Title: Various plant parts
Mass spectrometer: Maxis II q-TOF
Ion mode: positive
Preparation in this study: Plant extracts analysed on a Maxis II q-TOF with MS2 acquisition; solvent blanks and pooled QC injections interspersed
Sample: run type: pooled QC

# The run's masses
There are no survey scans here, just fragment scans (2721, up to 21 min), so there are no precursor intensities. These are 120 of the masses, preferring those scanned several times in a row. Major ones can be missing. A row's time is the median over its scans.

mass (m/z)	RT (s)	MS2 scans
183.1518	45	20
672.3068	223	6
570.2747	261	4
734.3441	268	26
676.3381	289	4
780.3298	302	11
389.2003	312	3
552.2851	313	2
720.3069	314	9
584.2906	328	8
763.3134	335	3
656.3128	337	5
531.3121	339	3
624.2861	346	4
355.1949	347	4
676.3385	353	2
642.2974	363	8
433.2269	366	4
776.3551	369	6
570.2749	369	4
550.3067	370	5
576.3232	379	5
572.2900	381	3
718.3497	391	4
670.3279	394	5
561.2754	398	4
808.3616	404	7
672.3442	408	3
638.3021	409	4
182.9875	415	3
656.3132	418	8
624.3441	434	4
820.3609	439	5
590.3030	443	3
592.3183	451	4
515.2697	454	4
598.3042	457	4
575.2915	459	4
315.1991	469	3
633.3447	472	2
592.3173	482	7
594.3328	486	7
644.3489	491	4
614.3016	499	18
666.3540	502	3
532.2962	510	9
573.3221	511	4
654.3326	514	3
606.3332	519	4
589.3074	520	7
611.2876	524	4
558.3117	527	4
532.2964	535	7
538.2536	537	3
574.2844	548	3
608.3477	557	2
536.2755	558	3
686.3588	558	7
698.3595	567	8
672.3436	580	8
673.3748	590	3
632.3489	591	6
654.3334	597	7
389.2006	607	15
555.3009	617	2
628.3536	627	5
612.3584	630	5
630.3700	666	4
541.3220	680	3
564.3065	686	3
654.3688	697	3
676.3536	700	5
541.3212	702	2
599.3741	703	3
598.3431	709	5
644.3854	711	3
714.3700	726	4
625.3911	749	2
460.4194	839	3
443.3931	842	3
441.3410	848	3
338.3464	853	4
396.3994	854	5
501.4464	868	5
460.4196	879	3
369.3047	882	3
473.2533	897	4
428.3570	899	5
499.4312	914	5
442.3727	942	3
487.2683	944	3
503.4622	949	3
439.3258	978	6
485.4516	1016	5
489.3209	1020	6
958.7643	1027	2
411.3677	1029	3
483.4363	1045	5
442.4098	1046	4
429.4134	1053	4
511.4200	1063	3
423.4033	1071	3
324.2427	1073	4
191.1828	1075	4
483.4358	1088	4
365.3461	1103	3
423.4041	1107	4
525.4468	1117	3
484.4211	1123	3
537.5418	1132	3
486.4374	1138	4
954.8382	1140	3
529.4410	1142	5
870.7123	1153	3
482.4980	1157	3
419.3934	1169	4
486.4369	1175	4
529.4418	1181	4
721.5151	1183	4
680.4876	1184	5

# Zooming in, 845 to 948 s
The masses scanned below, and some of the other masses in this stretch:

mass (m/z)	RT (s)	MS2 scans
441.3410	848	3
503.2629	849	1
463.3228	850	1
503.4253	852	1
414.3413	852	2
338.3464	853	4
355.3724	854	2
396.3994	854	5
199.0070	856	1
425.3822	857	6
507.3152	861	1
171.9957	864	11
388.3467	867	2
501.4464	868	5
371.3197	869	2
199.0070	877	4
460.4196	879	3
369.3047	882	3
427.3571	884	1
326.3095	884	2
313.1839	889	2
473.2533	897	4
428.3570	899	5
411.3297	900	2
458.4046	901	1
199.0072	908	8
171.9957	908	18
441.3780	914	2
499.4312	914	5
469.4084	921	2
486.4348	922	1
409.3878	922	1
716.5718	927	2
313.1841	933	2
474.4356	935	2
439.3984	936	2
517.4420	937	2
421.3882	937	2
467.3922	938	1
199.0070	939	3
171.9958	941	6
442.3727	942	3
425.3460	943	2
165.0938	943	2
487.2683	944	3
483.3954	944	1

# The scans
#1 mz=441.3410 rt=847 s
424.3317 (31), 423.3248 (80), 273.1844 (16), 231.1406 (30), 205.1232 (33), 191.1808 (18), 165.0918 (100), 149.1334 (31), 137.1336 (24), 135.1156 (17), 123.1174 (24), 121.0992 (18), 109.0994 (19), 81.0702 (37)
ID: C29H45O3+; most likely C29H44O3 as [M+H]+. No structure assigned. Confidence 0.77. Likely class: Prenol lipids.
Possible structures for C29H44O3 [M+H]+ (probability):
  Vatiquinone, CC(C)=CCCC(C)=CCCC(C)=CCCC(C)(O)CCC1=C(C)C(=O)C(C)=C(C)C1=O (18%)
  13'-hydroxy-alpha-tocotrienol, CC(=CCCC(C)=CCCC(C)=CCCC1(C)CCc2c(C)c(O)c(C)c(C)c2O1)CO (6%)
  none of these (76%)
Peak assignments:
  81.0702 C6H9+
  109.0994 C8H13+
  121.0992 C9H13+
  123.1174 C9H15+
  135.1156 C10H15+
  137.1336 C10H17+
  149.1334 C11H17+
  165.0918 C10H13O2+
  191.1808 C14H23+
  205.1232 C13H17O2+
  273.1844 C18H25O2+
  423.3248 C29H43O2+

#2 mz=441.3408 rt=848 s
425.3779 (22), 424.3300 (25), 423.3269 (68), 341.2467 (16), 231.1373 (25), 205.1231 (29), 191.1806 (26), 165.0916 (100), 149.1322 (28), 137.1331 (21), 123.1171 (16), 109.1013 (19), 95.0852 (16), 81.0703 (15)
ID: C29H45O3+; most likely C29H44O3 as [M+H]+. No structure assigned. Confidence 0.77.
Possible structures for C29H44O3 [M+H]+ (probability):
  Vatiquinone, CC(C)=CCCC(C)=CCCC(C)=CCCC(C)(O)CCC1=C(C)C(=O)C(C)=C(C)C1=O (18%)
  13'-hydroxy-alpha-tocotrienol, CC(=CCCC(C)=CCCC(C)=CCCC1(C)CCc2c(C)c(O)c(C)c(C)c2O1)CO (6%)
  none of these (76%)
Peak assignments:
  81.0703 C6H9+
  95.0852 C7H11+
  109.1013 C8H13+
  123.1171 C9H15+
  137.1331 C10H17+
  149.1322 C11H17+
  165.0916 C10H13O2+
  191.1806 C14H23+
  205.1231 C13H17O2+
  231.1373 C15H19O2+
  341.2467 C23H33O2+
  423.3269 C29H43O2+

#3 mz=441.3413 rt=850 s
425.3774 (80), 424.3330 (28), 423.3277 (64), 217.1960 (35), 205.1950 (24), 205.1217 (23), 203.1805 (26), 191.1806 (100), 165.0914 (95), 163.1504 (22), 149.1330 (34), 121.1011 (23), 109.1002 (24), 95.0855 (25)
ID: C29H45O3+; most likely C29H44O3 as [M+H]+. No structure assigned. Confidence 0.75.
Possible structures for C29H44O3 [M+H]+ (probability):
  Vatiquinone, CC(C)=CCCC(C)=CCCC(C)=CCCC(C)(O)CCC1=C(C)C(=O)C(C)=C(C)C1=O (18%)
  13'-hydroxy-alpha-tocotrienol, CC(=CCCC(C)=CCCC(C)=CCCC1(C)CCc2c(C)c(O)c(C)c(C)c2O1)CO (6%)
  none of these (76%)
Peak assignments:
  95.0855 C7H11+
  109.1002 C8H13+
  121.1011 C9H13+
  149.1330 C11H17+
  165.0914 C10H13O2+
  191.1806 C14H23+
  203.1805 C15H23+
  205.1217 C13H17O2+
  205.1950 C15H25+
  217.1960 C16H25+
  423.3277 C29H43O2+

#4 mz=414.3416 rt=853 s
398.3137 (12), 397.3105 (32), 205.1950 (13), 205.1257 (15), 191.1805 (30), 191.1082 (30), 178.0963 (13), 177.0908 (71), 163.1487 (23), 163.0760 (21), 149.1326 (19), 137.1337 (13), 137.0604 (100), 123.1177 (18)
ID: [M+NH4]+ of C27H40O2; a weak lead is delta-Tocotrienol, CC(C)=CCCC(C)=CCCC(C)=CCCC1(C)CCc2cc(O)cc(C)c2O1 or something close to it. Confidence 0.69.
Possible structures for C27H40O2 [M+NH4]+ (probability):
  delta-Tocotrienol, CC(C)=CCCC(C)=CCCC(C)=CCCC1(C)CCc2cc(O)cc(C)c2O1 (13%)
  CC(C)=CCCC(C)=CCCC(C)=CCCC1(C)CCc2cc(O)c(C)cc2O1 (5%)
  CC(C)=CCCC(C)=CCCC(C)=CCCC1(C)CCc2c(ccc(O)c2C)O1 (4%)
  CC(C)=CCCC(C)=CCCC(C)=CCCC1(C)CCc2c(C)ccc(O)c2O1 (3%)
  none of these (75%)
Peak assignments:
  123.1177 C9H15+
  137.0604 C8H9O2+
  137.1337 C10H17+
  149.1326 C11H17+
  163.0760 C10H11O2+
  163.1487 C12H19+
  177.0908 C11H13O2+
  191.1082 C12H15O2+
  191.1805 C14H23+
  205.1950 C15H25+
  397.3105 C27H41O2+

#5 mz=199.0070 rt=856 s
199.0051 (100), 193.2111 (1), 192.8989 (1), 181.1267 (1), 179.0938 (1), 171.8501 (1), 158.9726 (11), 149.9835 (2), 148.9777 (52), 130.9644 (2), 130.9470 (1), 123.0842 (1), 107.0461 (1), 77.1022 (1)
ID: Likely inorganic or metal-containing ion. Confidence 0.80.

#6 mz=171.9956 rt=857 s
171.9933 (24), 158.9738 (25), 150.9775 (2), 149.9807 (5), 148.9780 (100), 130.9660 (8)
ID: Likely inorganic or metal-containing ion. Confidence 0.80.

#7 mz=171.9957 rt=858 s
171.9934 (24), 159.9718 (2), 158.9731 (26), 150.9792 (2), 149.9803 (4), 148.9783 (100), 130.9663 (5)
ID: Likely inorganic or metal-containing ion. Confidence 0.80.

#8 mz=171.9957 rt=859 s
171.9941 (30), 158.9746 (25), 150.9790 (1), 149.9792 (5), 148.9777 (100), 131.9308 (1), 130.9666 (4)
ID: Likely inorganic or metal-containing ion. Confidence 0.80.

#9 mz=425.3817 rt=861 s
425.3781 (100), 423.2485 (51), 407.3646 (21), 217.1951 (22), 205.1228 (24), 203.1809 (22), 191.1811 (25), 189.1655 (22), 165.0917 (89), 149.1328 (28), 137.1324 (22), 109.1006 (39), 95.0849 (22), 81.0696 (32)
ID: Ion formula probably C30H49O+. Confidence 0.85. Likely class: Prenol lipids.
Peak assignments:
  81.0696 C6H9+
  95.0849 C7H11+
  109.1006 C8H13+
  137.1324 C10H17+
  149.1328 C11H17+
  189.1655 C14H21+
  191.1811 C14H23+
  203.1809 C15H23+
  217.1951 C16H25+
  407.3646 C30H47+
  425.3781 C30H49O+ (precursor)

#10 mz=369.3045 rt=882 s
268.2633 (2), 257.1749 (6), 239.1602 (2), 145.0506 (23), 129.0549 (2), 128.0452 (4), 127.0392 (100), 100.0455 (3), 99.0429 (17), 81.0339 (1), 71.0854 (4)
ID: C22H41O4+; most likely C22H40O4 as [M+H]+. No structure assigned. Confidence 0.74.
Peak assignments:
  99.0429 C5H7O2+
  127.0392 C6H7O3+
  145.0506 C6H9O4+
  257.1749 C14H25O4+

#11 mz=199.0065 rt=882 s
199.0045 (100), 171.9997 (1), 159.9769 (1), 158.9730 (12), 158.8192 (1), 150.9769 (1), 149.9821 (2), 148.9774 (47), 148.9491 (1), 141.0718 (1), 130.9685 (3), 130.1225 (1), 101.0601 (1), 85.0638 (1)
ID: Likely inorganic or metal-containing ion. Confidence 0.80.

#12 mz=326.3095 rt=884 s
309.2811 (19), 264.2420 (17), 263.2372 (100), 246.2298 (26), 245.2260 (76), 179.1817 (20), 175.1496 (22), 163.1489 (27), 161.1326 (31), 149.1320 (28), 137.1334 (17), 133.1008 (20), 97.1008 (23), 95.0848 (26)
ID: Precursor loses NH3 to 309.2811. Fragments with one fitting formula: 137.1334 C10H17+, 97.1008 C7H13+. No confident formula. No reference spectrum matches.

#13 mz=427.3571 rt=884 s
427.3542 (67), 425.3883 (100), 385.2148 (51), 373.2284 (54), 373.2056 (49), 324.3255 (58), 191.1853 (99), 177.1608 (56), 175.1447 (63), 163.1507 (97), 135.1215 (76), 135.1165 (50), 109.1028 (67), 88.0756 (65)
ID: Ion formula probably C29H47O2+. Much of the strong signal is not assigned to this ion.

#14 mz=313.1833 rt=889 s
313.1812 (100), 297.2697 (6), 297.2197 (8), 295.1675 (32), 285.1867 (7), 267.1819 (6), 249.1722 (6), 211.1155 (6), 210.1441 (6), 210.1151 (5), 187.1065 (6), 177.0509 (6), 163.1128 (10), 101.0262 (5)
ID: Ion formula probably C20H25O3+. This scan alone may not settle the call.

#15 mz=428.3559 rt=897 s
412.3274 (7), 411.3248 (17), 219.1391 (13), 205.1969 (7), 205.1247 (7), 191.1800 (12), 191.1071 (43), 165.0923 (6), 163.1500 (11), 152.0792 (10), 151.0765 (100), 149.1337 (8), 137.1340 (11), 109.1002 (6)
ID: Likely gamma-Tocotrienol, CC(C)=CCCC(C)=CCCC(C)=CCCC1(C)CCc2cc(O)c(C)c(C)c2O1 or a close isomer (C28H42O2, [M+NH4]+). Confidence 0.78. Likely class: Prenol lipids.
Possible structures for C28H42O2 [M+NH4]+ (probability):
  gamma-Tocotrienol, CC(C)=CCCC(C)=CCCC(C)=CCCC1(C)CCc2cc(O)c(C)c(C)c2O1 (17%)
  beta-Tocotrienol, CC(C)=CCCC(C)=CCCC(C)=CCCC1(C)CCc2c(C)c(O)cc(C)c2O1 (17%)
  CC(C)=CCCC(C)=CCCC(C)=CCCC1(C)CCc2c(cc(C)c(O)c2C)O1 (4%)
  COc1ccc2c(c1C)CCC(C)(CCC=C(C)CCC=C(C)CCC=C(C)C)O2 (3%)
  none of these (59%)
Peak assignments:
  109.1002 C8H13+
  137.1340 C10H17+
  149.1337 C11H17+
  151.0765 C9H11O2+
  165.0923 C10H13O2+
  191.1071 C12H15O2+
  191.1800 C14H23+
  205.1969 C15H25+
  219.1391 C14H19O2+
  411.3248 C28H43O2+

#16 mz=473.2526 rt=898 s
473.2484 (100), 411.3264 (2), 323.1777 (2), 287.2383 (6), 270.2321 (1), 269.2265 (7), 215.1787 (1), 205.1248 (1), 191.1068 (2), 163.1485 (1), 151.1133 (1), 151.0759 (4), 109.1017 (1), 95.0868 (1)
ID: Fragments with one fitting formula: 163.1485 C12H19+, 151.1133 C10H15O+, 109.1017 C8H13+, 95.0868 C7H11+. No confident formula. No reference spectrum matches.

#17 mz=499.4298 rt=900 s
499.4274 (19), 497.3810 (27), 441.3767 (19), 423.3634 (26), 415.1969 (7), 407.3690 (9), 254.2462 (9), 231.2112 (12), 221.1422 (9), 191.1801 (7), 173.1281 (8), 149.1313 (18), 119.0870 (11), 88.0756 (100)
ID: Ion formula probably C32H55N2O2+. This ion alone may not settle the call. Confidence 0.72.
Peak assignments:
  88.0756 C4H10NO+
  119.0870 C9H11+
  149.1313 C11H17+
  173.1281 C8H17N2O2+
  191.1801 C14H23+
  231.2112 C17H27+
  254.2462 C16H32NO+
  407.3690 C30H47+
  423.3634 C30H47O+
  441.3767 C30H49O2+
  499.4274 C32H55N2O2+ (precursor)

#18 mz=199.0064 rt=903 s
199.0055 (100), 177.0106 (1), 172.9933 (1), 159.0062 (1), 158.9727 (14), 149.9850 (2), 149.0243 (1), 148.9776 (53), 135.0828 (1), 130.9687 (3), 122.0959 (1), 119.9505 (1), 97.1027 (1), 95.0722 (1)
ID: Likely inorganic or metal-containing ion. Confidence 0.80.

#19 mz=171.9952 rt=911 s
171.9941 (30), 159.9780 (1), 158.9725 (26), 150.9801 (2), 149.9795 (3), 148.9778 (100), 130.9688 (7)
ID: Likely inorganic or metal-containing ion. Confidence 0.80.

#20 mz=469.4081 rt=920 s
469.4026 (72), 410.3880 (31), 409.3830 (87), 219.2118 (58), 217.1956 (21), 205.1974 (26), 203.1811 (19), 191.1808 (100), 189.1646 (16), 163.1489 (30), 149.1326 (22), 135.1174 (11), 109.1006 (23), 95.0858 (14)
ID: C32H53O2+; most likely C32H52O2 as [M+H]+. No structure assigned. This scan alone may not settle the call. Confidence 0.73.
Possible structures for C32H52O2 [M+H]+ (probability):
  beta-amyrin acetate, CC(=O)OC1CCC2(C)C(CCC3(C)C2CC=C2C4CC(C)(C)CCC4(C)CCC23C)C1(C)C (6%)
  CC(=O)OC1CCC2(C)C(CCC3(C)C2CC=C2C4C(C)C(C)CCC4(C)CCC23C)C1(C)C (5%)
  none of these (89%)
Peak assignments:
  95.0858 C7H11+
  109.1006 C8H13+
  135.1174 C10H15+
  149.1326 C11H17+
  163.1489 C12H19+
  189.1646 C14H21+
  191.1808 C14H23+
  203.1811 C15H23+
  217.1956 C16H25+
  219.2118 C16H27+
  409.3830 C30H49+
  469.4026 C32H53O2+ (precursor)

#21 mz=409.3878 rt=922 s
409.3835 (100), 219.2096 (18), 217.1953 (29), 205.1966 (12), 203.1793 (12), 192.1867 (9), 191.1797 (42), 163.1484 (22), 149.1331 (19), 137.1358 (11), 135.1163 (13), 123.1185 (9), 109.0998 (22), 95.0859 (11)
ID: Ion formula probably C30H49+. This scan alone may not settle the call. Confidence 0.79.
Peak assignments:
  95.0859 C7H11+
  109.0998 C8H13+
  135.1163 C10H15+
  149.1331 C11H17+
  163.1484 C12H19+
  191.1797 C14H23+
  203.1793 C15H23+
  205.1966 C15H25+
  217.1953 C16H25+
  219.2096 C16H27+

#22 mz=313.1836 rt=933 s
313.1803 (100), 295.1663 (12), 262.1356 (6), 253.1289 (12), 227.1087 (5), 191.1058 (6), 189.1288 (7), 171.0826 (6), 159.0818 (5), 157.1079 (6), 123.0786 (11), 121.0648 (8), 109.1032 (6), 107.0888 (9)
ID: Ion formula probably C20H25O3+. This scan alone may not settle the call.

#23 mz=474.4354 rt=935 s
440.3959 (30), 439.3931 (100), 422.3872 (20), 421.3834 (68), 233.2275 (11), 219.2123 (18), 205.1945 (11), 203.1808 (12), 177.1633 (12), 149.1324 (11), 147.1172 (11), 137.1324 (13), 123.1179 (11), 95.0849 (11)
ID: Ion formula probably C31H56NO2+. This ion alone may not settle the call. Confidence 0.73.
Peak assignments:
  95.0849 C7H11+
  123.1179 C9H15+
  137.1324 C10H17+
  147.1172 C11H15+
  149.1324 C11H17+
  177.1633 C13H21+
  203.1808 C15H23+
  205.1945 C15H25+
  219.2123 C16H27+
  233.2275 C17H29+
  421.3834 C31H49+
  439.3931 C31H51O+

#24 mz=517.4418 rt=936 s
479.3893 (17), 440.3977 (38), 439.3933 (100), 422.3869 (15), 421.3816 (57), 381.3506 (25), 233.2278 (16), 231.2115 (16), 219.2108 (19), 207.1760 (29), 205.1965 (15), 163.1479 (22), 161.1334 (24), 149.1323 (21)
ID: Precursor loses C6H6 to 439.3933. Candidate ion formulas, none certain: C37H57O+ 0.68. Under C37H57O+: fragment formulas: 439.3933 C31H51O+, 421.3816 C31H49+, 381.3506 C28H45+, 233.2278 C17H29+, 231.2115 C17H27+, 219.2108 C16H27+, 207.1760 C14H23O+, 205.1965 C15H25+, 163.1479 C12H19+, 161.1334 C12H17+, 149.1323 C11H17+. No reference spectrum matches.

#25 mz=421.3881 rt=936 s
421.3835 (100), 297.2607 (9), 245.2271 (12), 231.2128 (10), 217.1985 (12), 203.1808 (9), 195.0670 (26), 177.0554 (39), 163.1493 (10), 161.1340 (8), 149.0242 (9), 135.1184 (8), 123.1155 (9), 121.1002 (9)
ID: Composition C31H49+; not identified further. Confidence 0.93.
Peak assignments:
  121.1002 C9H13+
  123.1155 C9H15+
  135.1184 C10H15+
  161.1340 C12H17+
  163.1493 C12H19+
  203.1808 C15H23+
  231.2128 C17H27+
  245.2271 C18H29+
  421.3835 C31H49+ (precursor)

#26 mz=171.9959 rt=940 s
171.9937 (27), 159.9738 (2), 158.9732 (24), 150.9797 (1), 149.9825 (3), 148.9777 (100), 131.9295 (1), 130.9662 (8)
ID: Likely inorganic or metal-containing ion. Confidence 0.80.

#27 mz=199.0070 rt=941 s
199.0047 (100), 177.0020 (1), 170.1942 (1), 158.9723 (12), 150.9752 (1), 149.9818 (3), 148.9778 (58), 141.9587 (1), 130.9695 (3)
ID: Likely inorganic or metal-containing ion. Confidence 0.80.

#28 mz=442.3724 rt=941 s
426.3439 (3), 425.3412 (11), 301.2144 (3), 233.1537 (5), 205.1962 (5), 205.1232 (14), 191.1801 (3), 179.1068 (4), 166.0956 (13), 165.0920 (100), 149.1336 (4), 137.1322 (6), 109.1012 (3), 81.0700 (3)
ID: [M+NH4]+ of C29H44O2; a weak lead is alpha-Tocotrienol, CC(C)=CCCC(C)=CCCC(C)=CCCC1(C)CCc2c(C)c(O)c(C)c(C)c2O1 or something close to it. Confidence 0.52. Likely class: Prenol lipids.
Possible structures for C29H44O2 [M+NH4]+ (probability):
  alpha-Tocotrienol, CC(C)=CCCC(C)=CCCC(C)=CCCC1(C)CCc2c(C)c(O)c(C)c(C)c2O1 (37%)
  COc1cc2c(c(C)c1C)OC(C)(CCC=C(C)CCC=C(C)CCC=C(C)C)CC2 (3%)
  none of these (60%)
Peak assignments:
  137.1322 C10H17+
  165.0920 C10H13O2+
  179.1068 C11H15O2+
  205.1232 C13H17O2+
  205.1962 C15H25+
  233.1537 C15H21O2+
  425.3412 C29H45O2+

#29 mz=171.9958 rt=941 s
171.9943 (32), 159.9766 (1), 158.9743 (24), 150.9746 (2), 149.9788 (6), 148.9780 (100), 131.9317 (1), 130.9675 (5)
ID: Likely inorganic or metal-containing ion. Confidence 0.80.

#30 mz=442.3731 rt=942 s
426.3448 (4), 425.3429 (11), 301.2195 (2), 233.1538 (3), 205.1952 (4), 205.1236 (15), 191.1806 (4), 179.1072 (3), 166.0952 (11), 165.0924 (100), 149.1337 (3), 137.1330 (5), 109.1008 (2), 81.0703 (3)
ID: [M+NH4]+ of C29H44O2; a weak lead is alpha-Tocotrienol, CC(C)=CCCC(C)=CCCC(C)=CCCC1(C)CCc2c(C)c(O)c(C)c(C)c2O1 or something close to it. Confidence 0.52. Likely class: Prenol lipids.
Possible structures for C29H44O2 [M+NH4]+ (probability):
  alpha-Tocotrienol, CC(C)=CCCC(C)=CCCC(C)=CCCC1(C)CCc2c(C)c(O)c(C)c(C)c2O1 (37%)
  COc1cc2c(c(C)c1C)OC(C)(CCC=C(C)CCC=C(C)CCC=C(C)C)CC2 (3%)
  none of these (60%)
Peak assignments:
  137.1330 C10H17+
  165.0924 C10H13O2+
  191.1806 C14H23+
  205.1236 C13H17O2+
  205.1952 C15H25+
  425.3429 C29H45O2+

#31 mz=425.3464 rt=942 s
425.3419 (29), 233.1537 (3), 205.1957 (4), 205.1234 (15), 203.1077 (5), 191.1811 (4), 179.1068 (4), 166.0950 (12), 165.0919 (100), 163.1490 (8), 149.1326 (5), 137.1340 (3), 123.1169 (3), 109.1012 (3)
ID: Elutes with scan 28, and together they fit one molecule, C29H44O2, as [M+NH4]+ there and [M+H]+ here. The ion is then C29H45O2+.
Possible structures for C29H44O2 [M+H]+ (probability):
  alpha-Tocotrienol, CC(C)=CCCC(C)=CCCC(C)=CCCC1(C)CCc2c(C)c(O)c(C)c(C)c2O1 (42%)
  C=C(CCC=C(C)CCC=C(C)CCC=C(C)C)CCc1c(C)c(O)c(C)c(C)c1O (8%)
  COc1cc2c(c(C)c1C)OC(C)(CCC=C(C)CCC=C(C)CCC=C(C)C)CC2 (3%)
  none of these (47%)
Peak assignments:
  149.1326 C11H17+
  163.1490 C12H19+
  165.0919 C10H13O2+
  191.1811 C14H23+
  203.1077 C13H15O2+
  205.1234 C13H17O2+
  425.3419 C29H45O2+ (precursor)

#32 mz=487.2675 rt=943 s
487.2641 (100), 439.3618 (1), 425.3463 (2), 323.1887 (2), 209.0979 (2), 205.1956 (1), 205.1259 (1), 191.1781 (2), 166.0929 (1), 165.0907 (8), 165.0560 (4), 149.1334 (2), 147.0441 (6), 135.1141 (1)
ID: Fragments with one fitting formula: 149.1334 C11H17+. No confident formula. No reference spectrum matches.

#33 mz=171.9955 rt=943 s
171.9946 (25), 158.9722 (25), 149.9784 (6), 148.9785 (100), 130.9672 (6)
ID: Likely inorganic or metal-containing ion. Confidence 0.80.

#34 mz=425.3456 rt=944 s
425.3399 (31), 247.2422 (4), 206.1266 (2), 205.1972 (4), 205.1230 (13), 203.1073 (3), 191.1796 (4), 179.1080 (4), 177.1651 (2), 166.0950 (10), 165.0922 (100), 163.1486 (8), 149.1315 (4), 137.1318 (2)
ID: Appears at about the same time as scan 28, and together they fit one molecule, C29H44O2, as [M+NH4]+ there and [M+H]+ here. [M+H]+ of C29H44O2; a weak lead is alpha-Tocotrienol, CC(C)=CCCC(C)=CCCC(C)=CCCC1(C)CCc2c(C)c(O)c(C)c(C)c2O1 or something close to it. Confidence 0.53. Likely class: Prenol lipids.
Possible structures for C29H44O2 [M+H]+ (probability):
  alpha-Tocotrienol, CC(C)=CCCC(C)=CCCC(C)=CCCC1(C)CCc2c(C)c(O)c(C)c(C)c2O1 (29%)
  C=C(CCC=C(C)CCC=C(C)CCC=C(C)C)CCc1c(C)c(O)c(C)c(C)c1O (8%)
  COc1cc2c(c(C)c1C)OC(C)(CCC=C(C)CCC=C(C)CCC=C(C)C)CC2 (4%)
  none of these (59%)
Peak assignments:
  149.1315 C11H17+
  163.1486 C12H19+
  165.0922 C10H13O2+
  205.1230 C13H17O2+
  425.3399 C29H45O2+ (precursor)

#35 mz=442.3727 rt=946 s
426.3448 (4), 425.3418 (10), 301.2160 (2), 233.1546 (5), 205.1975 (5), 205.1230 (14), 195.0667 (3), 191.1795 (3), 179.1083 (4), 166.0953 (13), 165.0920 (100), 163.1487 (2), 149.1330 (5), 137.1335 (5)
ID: [M+NH4]+ of C29H44O2; a weak lead is alpha-Tocotrienol, CC(C)=CCCC(C)=CCCC(C)=CCCC1(C)CCc2c(C)c(O)c(C)c(C)c2O1 or something close to it. Confidence 0.52. Likely class: Prenol lipids.
Possible structures for C29H44O2 [M+NH4]+ (probability):
  alpha-Tocotrienol, CC(C)=CCCC(C)=CCCC(C)=CCCC1(C)CCc2c(C)c(O)c(C)c(C)c2O1 (37%)
  COc1cc2c(c(C)c1C)OC(C)(CCC=C(C)CCC=C(C)CCC=C(C)C)CC2 (3%)
  none of these (60%)
Peak assignments:
  137.1335 C10H17+
  149.1330 C11H17+
  165.0920 C10H13O2+
  205.1230 C13H17O2+
  233.1546 C15H21O2+
  425.3418 C29H45O2+

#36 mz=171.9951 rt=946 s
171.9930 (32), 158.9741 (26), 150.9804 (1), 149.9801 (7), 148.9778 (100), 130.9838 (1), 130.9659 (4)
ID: Likely inorganic or metal-containing ion. Confidence 0.80.

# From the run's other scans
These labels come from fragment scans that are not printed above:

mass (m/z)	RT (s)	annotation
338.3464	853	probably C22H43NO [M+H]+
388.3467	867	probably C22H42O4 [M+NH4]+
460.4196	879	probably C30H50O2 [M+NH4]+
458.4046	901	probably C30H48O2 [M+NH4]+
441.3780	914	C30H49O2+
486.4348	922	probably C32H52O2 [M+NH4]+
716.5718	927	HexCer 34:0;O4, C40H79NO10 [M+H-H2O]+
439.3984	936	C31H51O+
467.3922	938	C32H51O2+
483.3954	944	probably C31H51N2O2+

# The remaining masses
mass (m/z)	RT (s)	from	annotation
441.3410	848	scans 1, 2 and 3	probably C29H44O3 [M+H]+
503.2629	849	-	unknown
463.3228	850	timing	probably [M+Na]+ of the molecule that gives 441.3410 (C29H44O3)
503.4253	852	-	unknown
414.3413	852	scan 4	tentatively delta-Tocotrienol or an isomer, C27H40O2 [M+NH4]+
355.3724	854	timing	probably [M+NH4]+ of the molecule that gives 338.3464 (C22H43NO)
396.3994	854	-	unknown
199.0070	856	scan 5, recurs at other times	probably an inorganic or metal-containing ion (perhaps background, or a peak's tail)
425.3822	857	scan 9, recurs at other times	tentatively C30H49O+ (perhaps background, or a peak's tail)
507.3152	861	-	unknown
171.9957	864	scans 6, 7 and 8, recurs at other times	probably an inorganic or metal-containing ion (perhaps background, or a peak's tail)
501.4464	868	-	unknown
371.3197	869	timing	probably [M+H]+ of the molecule that gives 388.3467 (C22H42O4)
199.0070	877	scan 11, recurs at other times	probably an inorganic or metal-containing ion (perhaps background, or a peak's tail)
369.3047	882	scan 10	probably C22H40O4 [M+H]+
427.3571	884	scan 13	tentatively C29H47O2+ (the spectrum may be mixed)
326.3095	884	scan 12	unknown
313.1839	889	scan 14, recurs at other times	tentatively C20H25O3+ (perhaps background, or a peak's tail)
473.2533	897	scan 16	unknown
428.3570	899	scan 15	likely gamma-Tocotrienol or an isomer, C28H42O2 [M+NH4]+
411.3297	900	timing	probably [M+H]+ of the molecule that gives 428.3570 (likely gamma-Tocotrienol or an isomer)
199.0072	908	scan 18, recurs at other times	probably an inorganic or metal-containing ion (perhaps background, or a peak's tail)
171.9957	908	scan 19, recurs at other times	probably an inorganic or metal-containing ion (perhaps background, or a peak's tail)
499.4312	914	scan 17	tentatively C32H55N2O2+
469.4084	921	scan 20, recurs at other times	probably C32H52O2 [M+H]+ (perhaps background, or a peak's tail)
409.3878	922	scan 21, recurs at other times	tentatively C30H49+ (perhaps background, or a peak's tail)
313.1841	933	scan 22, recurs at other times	tentatively C20H25O3+ (perhaps background, or a peak's tail)
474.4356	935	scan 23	tentatively C31H56NO2+
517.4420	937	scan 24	unknown
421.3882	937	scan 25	C31H49+
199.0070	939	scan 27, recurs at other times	probably an inorganic or metal-containing ion (perhaps background, or a peak's tail)
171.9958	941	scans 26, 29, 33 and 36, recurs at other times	probably an inorganic or metal-containing ion (perhaps background, or a peak's tail)
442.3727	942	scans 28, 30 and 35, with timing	probably [M+NH4]+ of the molecule that gives 425.3460 (tentatively alpha-Tocotrienol or an isomer)
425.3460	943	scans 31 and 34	tentatively alpha-Tocotrienol or an isomer, C29H44O2 [M+H]+
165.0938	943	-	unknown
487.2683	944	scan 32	unknown

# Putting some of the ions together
- At 848 s, 2 masses probably come from one molecule, C29H44O3: 441.3410 [M+H]+ and 463.3228 [M+Na]+.
- At 853 s, 2 masses probably come from one molecule, C22H43NO: 338.3464 [M+H]+ and 355.3724 [M+NH4]+.
- At 867 s, 2 masses probably come from one molecule, C22H42O4: 388.3467 [M+NH4]+ and 371.3197 [M+H]+.
- At 899 s, 2 masses probably come from one molecule, likely gamma-Tocotrienol or an isomer (C28H42O2): 428.3570 [M+NH4]+ and 411.3297 [M+H]+.
- At 943 s, 2 masses probably come from one molecule, tentatively alpha-Tocotrienol or an isomer (C29H44O2): 425.3460 [M+H]+ and 442.3727 [M+NH4]+.